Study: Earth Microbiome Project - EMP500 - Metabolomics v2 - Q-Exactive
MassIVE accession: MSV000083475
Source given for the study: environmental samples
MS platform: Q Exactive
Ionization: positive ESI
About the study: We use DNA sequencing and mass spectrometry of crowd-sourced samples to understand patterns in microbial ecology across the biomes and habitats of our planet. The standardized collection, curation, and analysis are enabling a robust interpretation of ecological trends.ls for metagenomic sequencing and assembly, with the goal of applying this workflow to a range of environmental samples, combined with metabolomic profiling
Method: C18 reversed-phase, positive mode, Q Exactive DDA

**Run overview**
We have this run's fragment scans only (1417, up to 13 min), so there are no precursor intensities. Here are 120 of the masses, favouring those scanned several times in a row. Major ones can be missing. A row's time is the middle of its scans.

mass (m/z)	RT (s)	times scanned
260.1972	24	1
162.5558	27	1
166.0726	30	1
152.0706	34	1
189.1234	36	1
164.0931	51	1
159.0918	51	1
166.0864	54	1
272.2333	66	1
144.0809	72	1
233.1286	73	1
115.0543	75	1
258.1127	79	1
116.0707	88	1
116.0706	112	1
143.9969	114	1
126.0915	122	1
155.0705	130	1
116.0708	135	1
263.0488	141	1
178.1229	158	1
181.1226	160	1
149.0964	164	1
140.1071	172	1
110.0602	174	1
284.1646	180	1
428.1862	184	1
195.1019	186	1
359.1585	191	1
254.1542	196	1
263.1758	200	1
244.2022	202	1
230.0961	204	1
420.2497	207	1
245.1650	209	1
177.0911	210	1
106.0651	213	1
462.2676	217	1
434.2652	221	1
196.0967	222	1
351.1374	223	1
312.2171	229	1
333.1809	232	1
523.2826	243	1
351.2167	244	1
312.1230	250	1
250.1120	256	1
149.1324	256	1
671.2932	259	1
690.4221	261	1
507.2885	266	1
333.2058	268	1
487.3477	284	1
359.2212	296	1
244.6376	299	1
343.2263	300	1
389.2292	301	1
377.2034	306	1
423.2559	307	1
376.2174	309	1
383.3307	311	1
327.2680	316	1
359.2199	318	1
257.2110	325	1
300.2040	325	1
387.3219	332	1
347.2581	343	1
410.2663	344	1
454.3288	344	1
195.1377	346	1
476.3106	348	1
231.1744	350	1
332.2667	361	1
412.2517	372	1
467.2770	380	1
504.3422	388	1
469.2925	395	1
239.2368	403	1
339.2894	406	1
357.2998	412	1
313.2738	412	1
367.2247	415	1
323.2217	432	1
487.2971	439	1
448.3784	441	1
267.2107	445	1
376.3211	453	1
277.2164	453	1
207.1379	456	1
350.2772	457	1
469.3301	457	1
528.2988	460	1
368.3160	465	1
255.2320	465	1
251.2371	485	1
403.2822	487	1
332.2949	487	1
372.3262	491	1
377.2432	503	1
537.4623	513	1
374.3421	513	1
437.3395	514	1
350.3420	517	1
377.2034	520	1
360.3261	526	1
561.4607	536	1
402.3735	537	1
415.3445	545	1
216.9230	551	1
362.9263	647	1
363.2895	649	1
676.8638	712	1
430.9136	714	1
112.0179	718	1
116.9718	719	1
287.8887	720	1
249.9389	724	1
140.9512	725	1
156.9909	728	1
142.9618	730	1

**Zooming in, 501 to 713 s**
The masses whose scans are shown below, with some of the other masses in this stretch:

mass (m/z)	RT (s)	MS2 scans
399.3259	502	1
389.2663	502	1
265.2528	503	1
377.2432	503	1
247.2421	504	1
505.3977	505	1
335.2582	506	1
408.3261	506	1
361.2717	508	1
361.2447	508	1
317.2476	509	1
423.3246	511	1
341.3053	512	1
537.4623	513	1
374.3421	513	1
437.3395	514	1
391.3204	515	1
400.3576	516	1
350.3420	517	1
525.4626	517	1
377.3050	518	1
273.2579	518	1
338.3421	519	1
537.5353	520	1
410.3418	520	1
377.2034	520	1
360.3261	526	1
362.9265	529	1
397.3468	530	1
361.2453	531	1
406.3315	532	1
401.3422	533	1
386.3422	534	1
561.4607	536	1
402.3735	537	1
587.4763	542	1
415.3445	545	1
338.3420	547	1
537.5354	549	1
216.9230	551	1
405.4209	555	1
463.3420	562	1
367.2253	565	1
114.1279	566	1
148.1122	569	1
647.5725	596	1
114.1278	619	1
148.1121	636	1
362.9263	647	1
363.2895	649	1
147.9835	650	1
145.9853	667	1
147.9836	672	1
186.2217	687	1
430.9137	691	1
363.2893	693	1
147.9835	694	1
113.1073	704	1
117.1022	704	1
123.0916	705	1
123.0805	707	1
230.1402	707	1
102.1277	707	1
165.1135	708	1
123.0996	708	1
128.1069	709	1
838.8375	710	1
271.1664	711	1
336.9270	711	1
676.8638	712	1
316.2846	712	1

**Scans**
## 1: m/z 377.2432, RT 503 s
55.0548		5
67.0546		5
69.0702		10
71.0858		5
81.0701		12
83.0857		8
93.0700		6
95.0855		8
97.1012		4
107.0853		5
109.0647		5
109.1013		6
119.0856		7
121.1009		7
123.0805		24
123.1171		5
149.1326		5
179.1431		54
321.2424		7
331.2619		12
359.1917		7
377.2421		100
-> Low-mass fragments fit 149.1326 C11H17+, 123.1171 C9H15+, 123.0805 C8H11O+, 121.1009 C9H13+, 119.0856 C9H11+, 109.1013 C8H13+, 109.0647 C7H9O+, 107.0853 C8H11+, 97.1012 C7H13+, 95.0855 C7H11+, 93.0700 C7H9+, 83.0857 C6H11+, 81.0701 C6H9+, 71.0858 C5H11+, 69.0702 C5H9+, 67.0546 C5H7+, 55.0548 C4H7+.

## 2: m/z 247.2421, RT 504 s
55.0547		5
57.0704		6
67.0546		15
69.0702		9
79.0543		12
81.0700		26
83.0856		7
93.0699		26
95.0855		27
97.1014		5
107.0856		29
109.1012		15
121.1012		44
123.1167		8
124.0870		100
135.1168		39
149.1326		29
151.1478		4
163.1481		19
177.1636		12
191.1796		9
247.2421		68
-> Ion formula C18H31+; adduct and structure open.
Possible structures (probability): octadeca-7,9,12-trien-6-ol, CCCCCC=CCC=CC=CC(O)CCCCC as [M+H-H2O]+: 16%; octadeca-9,12,15-trien-8-ol, CCC=CCC=CCC=CC(O)CCCCCCC as [M+H-H2O]+: 8%; octadeca-3,6,9,12-tetraene, CCC=CCC=CCC=CCC=CCCCCC as [M+H]+: 6%; other: 70%
Peaks: 55.0547 C4H7+; 57.0704 C4H9+; 67.0546 C5H7+; 69.0702 C5H9+; 79.0543 C6H7+; 81.0700 C6H9+; 83.0856 C6H11+; 93.0699 C7H9+; 95.0855 C7H11+; 97.1014 C7H13+; 107.0856 C8H11+; 109.1012 C8H13+; 121.1012 C9H13+; 123.1167 C9H15+; 135.1168 C10H15+; 149.1326 C11H17+ loss of C7H14; 151.1478 C11H19+ loss of C7H12; 163.1481 C12H19+ loss of C6H12; 177.1636 C13H21+ loss of C5H10; 191.1796 C14H23+ loss of C4H8; 247.2421 C18H31+ (precursor)

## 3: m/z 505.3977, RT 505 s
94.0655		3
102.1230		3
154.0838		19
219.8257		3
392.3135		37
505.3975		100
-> Best ion formula, uncertain: C28H54N2NaO4+.
Peaks: 94.0655 C6H8N+; 154.0838 C6H13NNaO2+; 392.3135 C22H43NNaO3+; 505.3975 C28H54N2NaO4+ (precursor)

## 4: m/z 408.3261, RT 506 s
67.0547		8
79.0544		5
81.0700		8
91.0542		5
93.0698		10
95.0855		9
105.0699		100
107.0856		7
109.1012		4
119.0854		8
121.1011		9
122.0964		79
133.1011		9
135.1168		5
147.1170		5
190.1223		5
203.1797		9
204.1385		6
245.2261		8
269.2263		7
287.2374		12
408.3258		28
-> Likely formula C28H41NO ([M+H]+, ion C28H42NO+).
Peaks: 67.0547 C5H7+; 79.0544 C6H7+; 81.0700 C6H9+; 91.0542 C7H7+; 93.0698 C7H9+; 95.0855 C7H11+; 105.0699 C8H9+; 107.0856 C8H11+; 109.1012 C8H13+; 119.0854 C9H11+; 121.1011 C9H13+; 122.0964 C8H12N+; 133.1011 C10H13+; 135.1168 C10H15+; 147.1170 C11H15+; 190.1223 C12H16NO+; 203.1797 C15H23+; 204.1385 C13H18NO+; 245.2261 C18H29+; 269.2263 C20H29+; 287.2374 C20H31O+; 408.3258 C28H42NO+ (precursor)

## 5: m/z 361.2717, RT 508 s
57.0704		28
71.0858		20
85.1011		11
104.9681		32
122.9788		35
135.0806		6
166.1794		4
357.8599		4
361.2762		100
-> Best ion formula, uncertain: C21H38NaO3+. Another ion of the same compound would help confirm this.

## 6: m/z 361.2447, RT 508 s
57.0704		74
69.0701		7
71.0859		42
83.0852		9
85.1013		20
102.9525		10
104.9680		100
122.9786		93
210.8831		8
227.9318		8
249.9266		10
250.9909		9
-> Low-mass fragments fit 85.1013 C6H13+, 83.0852 C6H11+, 71.0859 C5H11+, 69.0701 C5H9+, 57.0704 C4H9+.

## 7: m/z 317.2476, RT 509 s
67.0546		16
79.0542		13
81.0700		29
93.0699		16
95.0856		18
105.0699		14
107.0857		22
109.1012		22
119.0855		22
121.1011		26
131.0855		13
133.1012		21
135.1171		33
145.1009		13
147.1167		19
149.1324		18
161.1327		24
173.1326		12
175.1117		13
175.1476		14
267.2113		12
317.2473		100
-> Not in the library, but it fragments like FA 20:5 ethyl ester offset by -14.0157 = -CH2. Likely C21H32O2, observed as [M+H]+. Likely change: one CH2 fewer (demethylated form or lower homolog). The link is tentative.
Peaks: 67.0546 C5H7+; 79.0542 C6H7+; 81.0700 C6H9+; 93.0699 C7H9+; 95.0856 C7H11+; 105.0699 C8H9+; 107.0857 C8H11+; 109.1012 C8H13+; 119.0855 C9H11+; 121.1011 C9H13+; 131.0855 C10H11+; 133.1012 C10H13+; 135.1171 C10H15+; 145.1009 C11H13+; 147.1167 C11H15+; 149.1324 C11H17+; 161.1327 C12H17+; 173.1326 C13H17+; 175.1117 C12H15O+; 175.1476 C13H19+; 267.2113 C20H27+; 317.2473 C21H33O2+ (precursor)

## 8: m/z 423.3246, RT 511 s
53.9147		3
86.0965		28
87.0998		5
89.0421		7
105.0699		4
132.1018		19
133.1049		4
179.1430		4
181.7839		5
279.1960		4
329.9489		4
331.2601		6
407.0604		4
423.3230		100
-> Low-mass fragments fit 132.1018 C6H14NO2+, 105.0699 C8H9+, 86.0965 C5H12N+. Often a marker: 86.0965 (leucine or isoleucine immonium); isomers are possible.

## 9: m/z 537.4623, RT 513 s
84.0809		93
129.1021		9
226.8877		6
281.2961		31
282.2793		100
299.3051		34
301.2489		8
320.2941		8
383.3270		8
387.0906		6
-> Best ion formula, uncertain: C32H61N2O4+.
Peaks: 84.0809 C5H10N+; 129.1021 C6H13N2O+; 281.2961 C18H37N2+; 282.2793 C18H36NO+; 299.3051 C18H39N2O+; 301.2489 C16H33N2O3+; 320.2941 C21H38NO+; 383.3270 C22H43N2O3+

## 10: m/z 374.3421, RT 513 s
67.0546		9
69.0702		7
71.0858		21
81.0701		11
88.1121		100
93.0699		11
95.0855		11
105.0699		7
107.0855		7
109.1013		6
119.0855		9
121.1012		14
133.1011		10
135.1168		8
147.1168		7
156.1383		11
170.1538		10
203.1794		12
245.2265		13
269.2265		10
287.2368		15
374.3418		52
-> Likely formula C25H43NO ([M+H]+, ion C25H44NO+).
Possible structures for C25H43NO [M+H]+ (probability): CCCCC=CCC=CCC=CCC=CCCCCC(=O)NCCCCC (in silico): 17%; other: 83%
Peaks: 67.0546 C5H7+; 69.0702 C5H9+; 71.0858 C5H11+; 81.0701 C6H9+; 88.1121 C5H14N+; 93.0699 C7H9+; 95.0855 C7H11+; 105.0699 C8H9+; 107.0855 C8H11+; 109.1013 C8H13+; 119.0855 C9H11+; 121.1012 C9H13+; 133.1011 C10H13+; 135.1168 C10H15+; 147.1168 C11H15+; 156.1383 C9H18NO+; 170.1538 C10H20NO+; 203.1794 C15H23+; 245.2265 C18H29+; 287.2368 C20H31O+ loss of C5H13N; 374.3418 C25H44NO+ (precursor)

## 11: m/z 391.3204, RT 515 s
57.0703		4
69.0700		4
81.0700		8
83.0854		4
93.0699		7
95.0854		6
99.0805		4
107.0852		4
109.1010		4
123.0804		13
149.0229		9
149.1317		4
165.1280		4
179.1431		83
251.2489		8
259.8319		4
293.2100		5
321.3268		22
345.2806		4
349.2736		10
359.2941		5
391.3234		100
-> Best ion formula, uncertain: C25H43O3+.
Possible structures for C25H42O3 [M+H]+ (probability): CCCCCc1oc(C=CCCCCCCCCCCCC(=O)O)c(C)c1C (in silico): 11%; other: 89%
Peaks: 57.0703 C4H9+; 69.0700 C5H9+; 81.0700 C6H9+; 83.0854 C6H11+; 93.0699 C7H9+; 95.0854 C7H11+; 99.0805 C6H11O+; 107.0852 C8H11+; 109.1010 C8H13+; 123.0804 C8H11O+; 149.1317 C11H17+; 165.1280 C11H17O+; 179.1431 C12H19O+; 349.2736 C22H37O3+ loss of C3H6; 359.2941 C24H39O2+ loss of CH4O; 391.3234 C25H43O3+ (precursor)

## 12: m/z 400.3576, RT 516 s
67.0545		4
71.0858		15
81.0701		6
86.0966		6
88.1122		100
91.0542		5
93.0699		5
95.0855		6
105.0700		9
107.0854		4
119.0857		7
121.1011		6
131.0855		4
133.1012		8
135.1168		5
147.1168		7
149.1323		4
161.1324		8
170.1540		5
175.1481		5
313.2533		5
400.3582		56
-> [M+H]+ of C27H45NO. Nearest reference: *NCCCCC with * = one 22:5 acyl chain; the fit is partial.
Peaks: 67.0545 C5H7+; 71.0858 C5H11+; 81.0701 C6H9+; 86.0966 C5H12N+; 88.1122 C5H14N+; 91.0542 C7H7+; 93.0699 C7H9+; 95.0855 C7H11+; 105.0700 C8H9+; 107.0854 C8H11+; 119.0857 C9H11+; 121.1011 C9H13+; 131.0855 C10H11+; 133.1012 C10H13+; 135.1168 C10H15+; 147.1168 C11H15+; 149.1323 C11H17+; 161.1324 C12H17+; 170.1540 C10H20NO+; 175.1481 C13H19+; 400.3582 C27H46NO+ (precursor)

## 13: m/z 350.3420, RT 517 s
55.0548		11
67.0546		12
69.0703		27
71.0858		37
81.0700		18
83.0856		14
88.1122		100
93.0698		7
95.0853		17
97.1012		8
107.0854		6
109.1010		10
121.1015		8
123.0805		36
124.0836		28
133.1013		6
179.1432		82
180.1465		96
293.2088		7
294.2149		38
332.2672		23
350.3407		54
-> Likely the lipid FA 18:2 amide of isoamylamine (C23H43NO, [M+H]+).
Peaks: 55.0548 C4H7+; 67.0546 C5H7+; 69.0703 C5H9+; 71.0858 C5H11+; 81.0700 C6H9+; 83.0856 C6H11+; 88.1122 C5H14N+; 93.0698 C7H9+; 95.0853 C7H11+; 97.1012 C7H13+; 107.0854 C8H11+; 109.1010 C8H13+; 121.1015 C9H13+; 123.0805 C8H11O+; 133.1013 C10H13+; 179.1432 C12H19O+; 350.3407 C23H44NO+ (precursor)

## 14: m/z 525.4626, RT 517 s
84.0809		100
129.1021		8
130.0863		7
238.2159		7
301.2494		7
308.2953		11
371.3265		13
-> Tentatively 6-(dodecanoylamino)-2-(tridecanoylamino)hexanoic acid, CCCCCCCCCCCCC(=O)NC(CCCCNC(=O)CCCCCCCCCCC)C(=O)O or a related isomer (C31H60N2O4, [M+H]+). Likely class: Carboxylic acids and derivatives.
Possible structures for C31H60N2O4 [M+H]+ (probability): 6-(dodecanoylamino)-2-(tridecanoylamino)hexanoic acid, CCCCCCCCCCCCC(=O)NC(CCCCNC(=O)CCCCCCCCCCC)C(=O)O: 18%; CCCCCCCCCCCCCCC(=O)NC(CCCCNC(=O)CCCCCCCCC)C(=O)O (in silico): 7%; CCCCCCCCCCCCCCC(=O)NCCCCC(NC(=O)CCCCCCCCC)C(=O)O (in silico): 4%; other: 71%
Peaks: 84.0809 C5H10N+; 129.1021 C6H13N2O+; 130.0863 C6H12NO2+; 238.2159 C15H28NO+; 301.2494 C16H33N2O3+; 308.2953 C20H38NO+; 371.3265 C21H43N2O3+

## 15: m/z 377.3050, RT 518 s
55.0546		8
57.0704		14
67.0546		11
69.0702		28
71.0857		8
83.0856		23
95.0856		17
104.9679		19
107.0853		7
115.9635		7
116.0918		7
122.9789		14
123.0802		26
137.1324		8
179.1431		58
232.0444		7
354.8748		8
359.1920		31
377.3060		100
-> Best ion formula, uncertain: C24H41O3+.
Peaks: 55.0546 C4H7+; 57.0704 C4H9+; 67.0546 C5H7+; 69.0702 C5H9+; 71.0857 C5H11+; 83.0856 C6H11+; 95.0856 C7H11+; 107.0853 C8H11+; 123.0802 C8H11O+; 137.1324 C10H17+; 179.1431 C12H19O+; 377.3060 C24H41O3+ (precursor)

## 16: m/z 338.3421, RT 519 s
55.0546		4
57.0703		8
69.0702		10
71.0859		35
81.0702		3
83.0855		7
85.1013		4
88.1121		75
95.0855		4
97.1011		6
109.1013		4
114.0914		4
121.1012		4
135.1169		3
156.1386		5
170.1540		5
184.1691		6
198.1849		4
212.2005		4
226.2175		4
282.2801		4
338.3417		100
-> Likely formula C22H43NO ([M+H]+, ion C22H44NO+). Likely class: Fatty Acyls.
Possible structures for C22H43NO [M+H]+ (probability): CCCCC=CCCCCCCCCCCC(=O)NCCCCC (in silico): 17%; other: 83%
Peaks: 55.0546 C4H7+; 57.0703 C4H9+; 69.0702 C5H9+; 71.0859 C5H11+; 81.0702 C6H9+; 83.0855 C6H11+; 85.1013 C6H13+; 88.1121 C5H14N+; 95.0855 C7H11+; 97.1011 C7H13+; 109.1013 C8H13+; 114.0914 C6H12NO+; 121.1012 C9H13+; 135.1169 C10H15+; 156.1386 C9H18NO+; 170.1540 C10H20NO+; 184.1691 C11H22NO+; 198.1849 C12H24NO+; 212.2005 C13H26NO+; 226.2175 C14H28NO+; 282.2801 C18H36NO+ loss of C4H8; 338.3417 C22H44NO+ (precursor)

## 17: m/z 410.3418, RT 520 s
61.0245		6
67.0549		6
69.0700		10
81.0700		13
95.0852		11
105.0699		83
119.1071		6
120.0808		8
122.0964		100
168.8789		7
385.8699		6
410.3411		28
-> Likely formula C28H43NO ([M+H]+, ion C28H44NO+).
Peaks: 67.0549 C5H7+; 69.0700 C5H9+; 81.0700 C6H9+; 95.0852 C7H11+; 105.0699 C8H9+; 120.0808 C8H10N+; 122.0964 C8H12N+; 410.3411 C28H44NO+ (precursor)

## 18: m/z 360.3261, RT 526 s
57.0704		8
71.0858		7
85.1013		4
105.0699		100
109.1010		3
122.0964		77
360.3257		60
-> Likely formula C24H41NO ([M+H]+, ion C24H42NO+). Likely class: Fatty Acyls.
Peaks: 57.0704 C4H9+; 71.0858 C5H11+; 105.0699 C8H9+; 122.0964 C8H12N+; 360.3257 C24H42NO+ (precursor)

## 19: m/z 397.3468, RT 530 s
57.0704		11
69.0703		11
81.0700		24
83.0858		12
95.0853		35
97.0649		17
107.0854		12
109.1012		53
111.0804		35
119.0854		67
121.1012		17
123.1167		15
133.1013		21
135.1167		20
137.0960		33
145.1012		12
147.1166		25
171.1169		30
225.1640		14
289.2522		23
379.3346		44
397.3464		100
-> Ion formula C28H45O+; adduct and structure open. Likely class: Steroids and steroid derivatives.
Peaks: 57.0704 C4H9+; 69.0703 C5H9+; 81.0700 C6H9+; 83.0858 C6H11+; 95.0853 C7H11+; 97.0649 C6H9O+; 107.0854 C8H11+; 109.1012 C8H13+; 111.0804 C7H11O+; 119.0854 C9H11+; 121.1012 C9H13+; 123.1167 C9H15+; 133.1013 C10H13+; 135.1167 C10H15+; 137.0960 C9H13O+; 145.1012 C11H13+; 147.1166 C11H15+; 171.1169 C13H15+; 225.1640 C17H21+; 289.2522 C20H33O+; 379.3346 C28H43+ loss of H2O; 397.3464 C28H45O+ (precursor)

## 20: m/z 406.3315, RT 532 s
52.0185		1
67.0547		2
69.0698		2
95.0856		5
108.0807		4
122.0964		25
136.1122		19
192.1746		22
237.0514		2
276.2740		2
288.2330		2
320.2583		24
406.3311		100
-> Ion formula C25H44NO3+; adduct and structure open.
Peaks: 52.0185 C3H2N+; 67.0547 C5H7+; 69.0698 C5H9+; 95.0856 C7H11+; 108.0807 C7H10N+; 122.0964 C8H12N+; 136.1122 C9H14N+; 192.1746 C13H22N+; 288.2330 C19H30NO+; 320.2583 C20H34NO2+ loss of C5H10O; 406.3311 C25H44NO3+ (precursor)

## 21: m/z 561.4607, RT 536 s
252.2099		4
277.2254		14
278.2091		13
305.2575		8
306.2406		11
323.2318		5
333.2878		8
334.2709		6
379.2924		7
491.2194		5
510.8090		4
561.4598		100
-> Best ion formula, uncertain: C32H62N2NaO4+.
Peaks: 277.2254 C15H30N2NaO+; 278.2091 C15H29NNaO2+; 305.2575 C17H34N2NaO+; 306.2406 C17H33NNaO2+; 333.2878 C19H38N2NaO+; 334.2709 C19H37NNaO2+; 379.2924 C20H40N2NaO3+; 561.4598 C32H62N2NaO4+ (precursor)

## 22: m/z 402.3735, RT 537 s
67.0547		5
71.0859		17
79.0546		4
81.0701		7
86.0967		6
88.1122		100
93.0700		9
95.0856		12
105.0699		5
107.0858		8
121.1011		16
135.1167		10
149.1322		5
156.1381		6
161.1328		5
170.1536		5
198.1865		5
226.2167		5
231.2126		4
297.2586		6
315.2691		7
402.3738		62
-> Likely formula C27H47NO ([M+H]+, ion C27H48NO+).
Possible structures for C27H47NO [M+H]+ (probability): CCC=CCC=CCC=CCC=CCCCCCCCCC(=O)NCCCCC (in silico): 16%; other: 84%
Peaks: 67.0547 C5H7+; 71.0859 C5H11+; 79.0546 C6H7+; 81.0701 C6H9+; 86.0967 C5H12N+; 88.1122 C5H14N+; 93.0700 C7H9+; 95.0856 C7H11+; 105.0699 C8H9+; 107.0858 C8H11+; 121.1011 C9H13+; 135.1167 C10H15+; 149.1322 C11H17+; 156.1381 C9H18NO+; 161.1328 C12H17+; 170.1536 C10H20NO+; 226.2167 C14H28NO+; 315.2691 C22H35O+ loss of C5H13N; 402.3738 C27H48NO+ (precursor)

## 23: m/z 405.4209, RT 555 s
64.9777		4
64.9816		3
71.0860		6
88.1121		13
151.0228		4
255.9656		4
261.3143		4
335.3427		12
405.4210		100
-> Best ion formula, uncertain: C27H53N2+.
Peaks: 71.0860 C5H11+; 88.1121 C5H14N+; 335.3427 C22H43N2+ loss of C5H10; 405.4210 C27H53N2+ (precursor)

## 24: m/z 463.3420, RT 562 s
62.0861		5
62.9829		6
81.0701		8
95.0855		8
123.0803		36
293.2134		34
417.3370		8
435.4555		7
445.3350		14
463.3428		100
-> Ion formula C28H47O5+; adduct and structure open.

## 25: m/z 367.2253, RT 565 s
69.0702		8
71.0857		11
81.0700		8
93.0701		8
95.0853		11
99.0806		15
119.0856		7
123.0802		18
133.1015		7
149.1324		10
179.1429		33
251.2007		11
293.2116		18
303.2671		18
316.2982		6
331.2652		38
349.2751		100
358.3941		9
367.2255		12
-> Low-mass fragments fit 149.1324 C11H17+, 133.1015 C10H13+, 123.0802 C8H11O+, 119.0856 C9H11+, 99.0806 C6H11O+, 95.0853 C7H11+, 93.0701 C7H9+, 81.0700 C6H9+, 71.0857 C5H11+, 69.0702 C5H9+.

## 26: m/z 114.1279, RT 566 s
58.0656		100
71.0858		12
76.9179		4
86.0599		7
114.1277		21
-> Ion formula C7H16N+; adduct and structure open.
Peaks: 58.0656 C3H8N+ loss of C4H8; 71.0858 C5H11+ loss of C2H5N; 114.1277 C7H16N+ (precursor)

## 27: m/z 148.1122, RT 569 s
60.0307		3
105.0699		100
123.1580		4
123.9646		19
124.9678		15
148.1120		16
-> Ion formula C10H14N+; adduct and structure open.
Peaks: 105.0699 C8H9+ loss of C2H5N; 148.1120 C10H14N+ (precursor)

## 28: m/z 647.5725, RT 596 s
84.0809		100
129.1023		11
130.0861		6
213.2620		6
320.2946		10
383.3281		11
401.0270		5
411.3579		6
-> Best ion formula, uncertain: C40H75N2O4+.
Peaks: 84.0809 C5H10N+; 129.1023 C6H13N2O+; 130.0861 C6H12NO2+; 320.2946 C21H38NO+; 383.3281 C22H43N2O3+; 411.3579 C24H47N2O3+

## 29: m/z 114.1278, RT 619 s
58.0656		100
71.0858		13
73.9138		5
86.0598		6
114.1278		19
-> Ion formula C7H16N+; adduct and structure open.
Peaks: 58.0656 C3H8N+ loss of C4H8; 71.0858 C5H11+ loss of C2H5N; 114.1278 C7H16N+ (precursor)

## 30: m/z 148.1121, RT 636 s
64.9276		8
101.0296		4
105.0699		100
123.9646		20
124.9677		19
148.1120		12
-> Ion formula C10H14N+; adduct and structure open.
Peaks: 105.0699 C8H9+ loss of C2H5N; 148.1120 C10H14N+ (precursor)

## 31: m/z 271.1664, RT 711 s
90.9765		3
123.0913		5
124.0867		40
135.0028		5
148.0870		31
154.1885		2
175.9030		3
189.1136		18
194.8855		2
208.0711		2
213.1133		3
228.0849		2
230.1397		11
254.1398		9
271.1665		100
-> Best ion formula, uncertain: C14H19N6+.
Peaks: 123.0913 C7H11N2+; 124.0867 C6H10N3+; 148.0870 C8H10N3+; 189.1136 C10H13N4+ loss of C4H6N2; 213.1133 C12H13N4+ loss of C2H6N2; 230.1397 C12H16N5+ loss of C2H3N; 254.1398 C14H16N5+ loss of NH3; 271.1665 C14H19N6+ (precursor)

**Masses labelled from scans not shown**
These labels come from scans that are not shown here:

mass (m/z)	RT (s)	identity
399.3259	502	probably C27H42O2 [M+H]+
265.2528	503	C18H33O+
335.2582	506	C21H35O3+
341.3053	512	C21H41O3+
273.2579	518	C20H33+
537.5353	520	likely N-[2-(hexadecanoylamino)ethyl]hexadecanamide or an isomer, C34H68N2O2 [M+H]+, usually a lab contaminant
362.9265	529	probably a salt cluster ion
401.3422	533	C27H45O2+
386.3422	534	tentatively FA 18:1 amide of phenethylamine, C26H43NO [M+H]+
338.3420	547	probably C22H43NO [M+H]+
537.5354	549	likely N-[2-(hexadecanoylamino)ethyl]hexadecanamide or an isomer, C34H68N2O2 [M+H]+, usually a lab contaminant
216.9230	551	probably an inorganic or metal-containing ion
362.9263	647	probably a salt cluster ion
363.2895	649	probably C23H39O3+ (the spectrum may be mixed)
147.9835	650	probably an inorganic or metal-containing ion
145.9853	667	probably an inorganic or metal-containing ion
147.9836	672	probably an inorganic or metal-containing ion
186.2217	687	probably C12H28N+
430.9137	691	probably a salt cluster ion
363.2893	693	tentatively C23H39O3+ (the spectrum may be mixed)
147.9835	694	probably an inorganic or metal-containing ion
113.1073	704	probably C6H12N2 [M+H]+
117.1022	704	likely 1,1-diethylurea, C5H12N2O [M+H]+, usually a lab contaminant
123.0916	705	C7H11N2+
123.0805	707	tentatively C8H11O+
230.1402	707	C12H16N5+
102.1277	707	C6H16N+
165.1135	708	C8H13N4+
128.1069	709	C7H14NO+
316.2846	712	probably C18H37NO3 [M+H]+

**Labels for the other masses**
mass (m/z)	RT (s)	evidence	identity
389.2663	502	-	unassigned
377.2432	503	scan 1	unassigned
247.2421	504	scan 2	C18H31+
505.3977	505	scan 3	tentatively C28H54N2NaO4+
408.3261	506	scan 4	probably C28H41NO [M+H]+
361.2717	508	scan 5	tentatively C21H38NaO3+
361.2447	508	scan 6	unassigned
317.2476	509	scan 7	probably C21H32O2 [M+H]+
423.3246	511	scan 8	unassigned
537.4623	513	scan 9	tentatively C32H61N2O4+
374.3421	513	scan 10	probably C25H43NO [M+H]+
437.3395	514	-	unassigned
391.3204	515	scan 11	tentatively C25H43O3+
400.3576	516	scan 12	probably C27H45NO [M+H]+
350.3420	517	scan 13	likely FA 18:2 amide of isoamylamine, C23H43NO [M+H]+
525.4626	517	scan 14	tentatively 6-(dodecanoylamino)-2-(tridecanoylamino)hexanoic acid or an isomer, C31H60N2O4 [M+H]+
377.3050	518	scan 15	tentatively C24H41O3+
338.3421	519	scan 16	probably C22H43NO [M+H]+
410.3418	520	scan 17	probably C28H43NO [M+H]+
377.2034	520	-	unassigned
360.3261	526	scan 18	probably C24H41NO [M+H]+
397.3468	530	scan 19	C28H45O+
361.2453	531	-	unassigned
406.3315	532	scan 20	C25H44NO3+
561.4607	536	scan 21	tentatively C32H62N2NaO4+
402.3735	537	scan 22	probably C27H47NO [M+H]+
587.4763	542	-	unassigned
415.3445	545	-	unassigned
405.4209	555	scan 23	tentatively C27H53N2+
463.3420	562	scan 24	probably C28H47O5+
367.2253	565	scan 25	unassigned
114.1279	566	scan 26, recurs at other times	C7H16N+ (perhaps background, or a peak's tail)
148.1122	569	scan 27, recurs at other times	C10H14N+ (perhaps background, or a peak's tail)
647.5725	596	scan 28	tentatively C40H75N2O4+
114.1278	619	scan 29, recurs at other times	C7H16N+ (perhaps background, or a peak's tail)
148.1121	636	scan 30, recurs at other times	C10H14N+ (perhaps background, or a peak's tail)
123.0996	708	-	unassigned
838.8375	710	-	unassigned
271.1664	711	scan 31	tentatively C14H19N6+
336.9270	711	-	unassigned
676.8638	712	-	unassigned